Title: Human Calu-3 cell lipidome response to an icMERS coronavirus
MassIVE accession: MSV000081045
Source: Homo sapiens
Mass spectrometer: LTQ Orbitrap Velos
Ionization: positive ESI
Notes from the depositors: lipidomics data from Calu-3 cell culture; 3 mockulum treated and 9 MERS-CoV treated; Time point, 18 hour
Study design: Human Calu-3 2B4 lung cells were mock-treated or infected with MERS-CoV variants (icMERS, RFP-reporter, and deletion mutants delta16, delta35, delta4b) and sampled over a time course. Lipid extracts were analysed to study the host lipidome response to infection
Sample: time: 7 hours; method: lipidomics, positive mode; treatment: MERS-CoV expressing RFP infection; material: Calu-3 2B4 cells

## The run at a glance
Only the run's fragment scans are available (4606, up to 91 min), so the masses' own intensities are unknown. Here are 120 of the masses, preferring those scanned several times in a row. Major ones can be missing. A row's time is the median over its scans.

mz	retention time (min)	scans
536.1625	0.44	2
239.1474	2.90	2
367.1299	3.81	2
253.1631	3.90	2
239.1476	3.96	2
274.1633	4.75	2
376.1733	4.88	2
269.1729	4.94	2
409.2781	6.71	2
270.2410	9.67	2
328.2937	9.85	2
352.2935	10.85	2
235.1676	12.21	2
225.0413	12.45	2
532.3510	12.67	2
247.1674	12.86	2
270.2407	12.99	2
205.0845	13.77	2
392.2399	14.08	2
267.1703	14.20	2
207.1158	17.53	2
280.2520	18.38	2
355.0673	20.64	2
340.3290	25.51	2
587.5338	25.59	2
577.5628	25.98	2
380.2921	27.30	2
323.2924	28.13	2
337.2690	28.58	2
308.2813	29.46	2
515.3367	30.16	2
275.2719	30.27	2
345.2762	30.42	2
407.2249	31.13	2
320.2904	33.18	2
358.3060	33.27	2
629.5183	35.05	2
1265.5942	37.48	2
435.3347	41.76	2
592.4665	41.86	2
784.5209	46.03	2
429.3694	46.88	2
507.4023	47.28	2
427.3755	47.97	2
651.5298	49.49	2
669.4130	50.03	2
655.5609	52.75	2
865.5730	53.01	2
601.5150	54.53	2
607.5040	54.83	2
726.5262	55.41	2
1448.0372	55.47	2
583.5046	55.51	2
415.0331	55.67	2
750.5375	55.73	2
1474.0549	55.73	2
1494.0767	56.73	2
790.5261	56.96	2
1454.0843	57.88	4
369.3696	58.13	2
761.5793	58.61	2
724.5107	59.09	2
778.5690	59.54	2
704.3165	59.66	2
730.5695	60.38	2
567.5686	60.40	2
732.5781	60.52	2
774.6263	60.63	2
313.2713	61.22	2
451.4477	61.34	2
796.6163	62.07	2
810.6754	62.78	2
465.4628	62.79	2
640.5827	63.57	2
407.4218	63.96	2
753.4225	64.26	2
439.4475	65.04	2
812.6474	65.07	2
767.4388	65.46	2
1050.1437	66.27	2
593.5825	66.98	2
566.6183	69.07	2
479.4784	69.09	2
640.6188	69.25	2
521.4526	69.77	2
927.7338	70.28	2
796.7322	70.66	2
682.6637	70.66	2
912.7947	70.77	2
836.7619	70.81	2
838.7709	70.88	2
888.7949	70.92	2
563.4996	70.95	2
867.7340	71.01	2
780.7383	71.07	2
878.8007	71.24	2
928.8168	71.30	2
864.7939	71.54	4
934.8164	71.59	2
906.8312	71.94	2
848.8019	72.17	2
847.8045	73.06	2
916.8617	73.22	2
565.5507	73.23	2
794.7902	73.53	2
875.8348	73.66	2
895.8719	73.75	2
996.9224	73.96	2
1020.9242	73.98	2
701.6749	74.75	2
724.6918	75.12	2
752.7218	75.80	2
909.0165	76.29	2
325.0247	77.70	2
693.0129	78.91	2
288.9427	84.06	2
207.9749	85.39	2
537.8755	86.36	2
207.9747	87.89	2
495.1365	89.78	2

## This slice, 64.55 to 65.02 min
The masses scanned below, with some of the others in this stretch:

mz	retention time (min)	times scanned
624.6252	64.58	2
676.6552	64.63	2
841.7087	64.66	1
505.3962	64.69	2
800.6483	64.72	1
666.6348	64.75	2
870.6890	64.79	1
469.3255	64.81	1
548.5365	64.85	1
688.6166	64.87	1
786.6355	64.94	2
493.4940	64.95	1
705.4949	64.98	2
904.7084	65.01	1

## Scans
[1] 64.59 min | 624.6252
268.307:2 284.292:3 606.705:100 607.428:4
Composition C40H82NO3+; not identified further. A better scan would help confirm this. Some main peaks are unassigned, so the spectrum may be mixed.

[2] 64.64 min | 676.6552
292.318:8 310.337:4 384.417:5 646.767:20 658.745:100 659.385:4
Composition C44H86NO3+; not identified further. A better scan would help confirm this. Some main peaks are unassigned, so the spectrum may be mixed.

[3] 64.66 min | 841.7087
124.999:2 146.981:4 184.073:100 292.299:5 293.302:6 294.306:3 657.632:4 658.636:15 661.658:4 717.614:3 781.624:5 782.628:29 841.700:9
Lipid SM 44:2;O2 (C49H97N2O6P, [M+H]+); chains and positions are not fixed. A better scan would help confirm this.
Peaks: 657.632: C48H81+; 292.299: C20H38N+; 184.073: C5H15NO4P+

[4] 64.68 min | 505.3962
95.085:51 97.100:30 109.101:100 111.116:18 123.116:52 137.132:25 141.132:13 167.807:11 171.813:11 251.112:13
Best ion formula, uncertain: C30H53N2O4+. A better scan would help confirm this.
Peaks: 137.132: C10H17+; 123.116: C9H15+; 111.116: C8H15+; 109.101: C8H13+; 97.100: C7H13+; 95.085: C7H11+

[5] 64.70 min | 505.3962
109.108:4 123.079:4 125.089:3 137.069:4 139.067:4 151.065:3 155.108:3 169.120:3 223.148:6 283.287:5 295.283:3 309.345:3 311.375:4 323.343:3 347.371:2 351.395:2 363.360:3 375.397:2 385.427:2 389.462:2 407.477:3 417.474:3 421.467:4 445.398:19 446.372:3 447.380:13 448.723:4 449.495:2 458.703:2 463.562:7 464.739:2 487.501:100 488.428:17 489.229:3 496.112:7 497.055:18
Best ion formula, uncertain: C30H53N2O4+. A better scan would help confirm this.

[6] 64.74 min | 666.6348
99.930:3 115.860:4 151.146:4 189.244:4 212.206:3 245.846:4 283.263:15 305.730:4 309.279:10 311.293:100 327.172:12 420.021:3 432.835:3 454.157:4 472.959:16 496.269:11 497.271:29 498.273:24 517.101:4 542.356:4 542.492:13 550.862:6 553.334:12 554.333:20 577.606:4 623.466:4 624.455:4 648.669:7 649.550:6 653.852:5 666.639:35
Best ion formula, uncertain: C42H84NO4+.

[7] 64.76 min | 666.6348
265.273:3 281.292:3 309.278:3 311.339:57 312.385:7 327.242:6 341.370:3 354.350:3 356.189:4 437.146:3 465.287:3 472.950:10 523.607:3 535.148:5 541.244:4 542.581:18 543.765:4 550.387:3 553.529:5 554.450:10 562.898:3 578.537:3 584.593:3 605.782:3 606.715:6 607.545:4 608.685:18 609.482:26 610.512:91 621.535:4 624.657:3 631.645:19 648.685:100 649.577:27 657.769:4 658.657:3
Best ion formula, uncertain: C42H84NO4+. Some main peaks are unassigned, so the spectrum may be mixed.

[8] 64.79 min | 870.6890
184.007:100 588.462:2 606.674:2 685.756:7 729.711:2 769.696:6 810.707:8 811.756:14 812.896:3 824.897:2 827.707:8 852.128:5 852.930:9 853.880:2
A weak lead: PC 42:2, C50H97NO8P, [M]+.
Peaks: 685.756: C49H97+

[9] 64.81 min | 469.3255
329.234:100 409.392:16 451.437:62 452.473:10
Best ion formula, uncertain: C26H41N6O2+.

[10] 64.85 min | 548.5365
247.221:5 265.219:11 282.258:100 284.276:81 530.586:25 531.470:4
Best ion formula, uncertain: C36H70NO2+. A better scan would help confirm this. Some main peaks are unassigned, so the spectrum may be mixed.

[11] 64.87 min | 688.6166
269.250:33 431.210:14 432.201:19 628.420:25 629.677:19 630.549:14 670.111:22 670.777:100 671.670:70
Best ion formula, uncertain: C42H83NNaO4+. This ion alone may not settle the call.

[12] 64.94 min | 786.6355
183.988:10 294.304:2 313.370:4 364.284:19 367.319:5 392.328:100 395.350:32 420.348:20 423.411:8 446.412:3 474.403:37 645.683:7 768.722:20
Composition C45H89NO7P+; not identified further. Class: Glycerophospholipids. A better scan would help confirm this.
Peaks: 474.403: C31H54O3+•; 395.350: C25H47O3+; 367.319: C23H43O3+; 364.284: C22H38NO3+

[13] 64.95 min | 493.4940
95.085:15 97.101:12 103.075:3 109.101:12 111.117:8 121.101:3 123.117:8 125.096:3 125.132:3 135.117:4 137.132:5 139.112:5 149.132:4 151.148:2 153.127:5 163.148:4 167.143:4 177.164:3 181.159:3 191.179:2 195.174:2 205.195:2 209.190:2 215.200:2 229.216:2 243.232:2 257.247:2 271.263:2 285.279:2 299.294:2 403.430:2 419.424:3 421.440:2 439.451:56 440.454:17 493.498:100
Best ion formula, uncertain: C33H65O2+. A better scan would help confirm this.
Peaks: 493.498: C33H65O2+ (precursor); 439.451: C29H59O2+ (C4H6 lost); 421.440: C29H57O+ (C4H8O lost); 419.424: C29H55O+ (C4H10O lost); 209.190: C14H25O+; 195.174: C13H23O+; 191.179: C14H23+; 181.159: C12H21O+; 177.164: C13H21+; 167.143: C11H19O+; 163.148: C12H19+; 153.127: C10H17O+; 151.148: C11H19+; 149.132: C11H17+; 139.112: C9H15O+; 137.132: C10H17+; 135.117: C10H15+; 125.132: C9H17+; 125.096: C8H13O+; 123.117: C9H15+; 121.101: C9H13+; 111.117: C8H15+; 109.101: C8H13+; 103.075: C5H11O2+; 97.101: C7H13+; 95.085: C7H11+

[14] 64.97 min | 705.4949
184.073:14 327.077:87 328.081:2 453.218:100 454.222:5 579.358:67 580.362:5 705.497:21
Best ion formula, uncertain: C45H70O4P+.
Peaks: 705.497: C45H70O4P+ (precursor); 579.358: C36H52O4P+; 453.218: C27H34O4P+; 327.077: C18H16O4P+
Possible structures for C45H69O4P [M+H]+ (probability): tris(2-nonylphenyl) phosphate, CCCCCCCCCc1ccccc1OP(=O)(Oc1ccccc1CCCCCCCCC)Oc1ccccc1CCCCCCCCC: 0.09; tris[2-(7-methyloctyl)phenyl] phosphate, CC(C)CCCCCCc1ccccc1OP(=O)(Oc1ccccc1CCCCCCC(C)C)Oc1ccccc1CCCCCCC(C)C: 0.07; tris(4-nonylphenyl) phosphate, CCCCCCCCCc1ccc(OP(=O)(Oc2ccc(CCCCCCCCC)cc2)Oc2ccc(CCCCCCCCC)cc2)cc1: 0.07; CCCCCCC(C)(C)c1ccc(OP(=O)(Oc2ccc(C(C)(C)CCCCCC)cc2)Oc2ccc(C(C)(C)CCCCCC)cc2)cc1 (in silico): 0.04; something else: 0.73

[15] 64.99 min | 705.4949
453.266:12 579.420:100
Best ion formula, uncertain: C45H70O4P+. A better scan would help confirm this. Some main peaks are unassigned, so the spectrum may be mixed.

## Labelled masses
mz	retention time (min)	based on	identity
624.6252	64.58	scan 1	probably C40H82NO3+ (the spectrum may be mixed)
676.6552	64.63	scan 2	probably C44H86NO3+ (the spectrum may be mixed)
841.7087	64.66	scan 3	likely SM 44:2;O2, C49H97N2O6P [M+H]+
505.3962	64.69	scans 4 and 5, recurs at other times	tentatively C30H53N2O4+ (perhaps background, or a peak's tail)
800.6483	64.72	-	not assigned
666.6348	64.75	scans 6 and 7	tentatively C42H84NO4+
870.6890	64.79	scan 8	tentatively PC 42:2, C50H97NO8P [M]+
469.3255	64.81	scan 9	tentatively C26H41N6O2+
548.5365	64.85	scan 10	tentatively C36H70NO2+ (the spectrum may be mixed)
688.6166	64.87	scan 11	tentatively C42H83NNaO4+
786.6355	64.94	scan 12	probably C45H89NO7P+
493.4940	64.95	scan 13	tentatively C33H65O2+
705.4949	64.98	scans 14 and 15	tentatively C45H70O4P+
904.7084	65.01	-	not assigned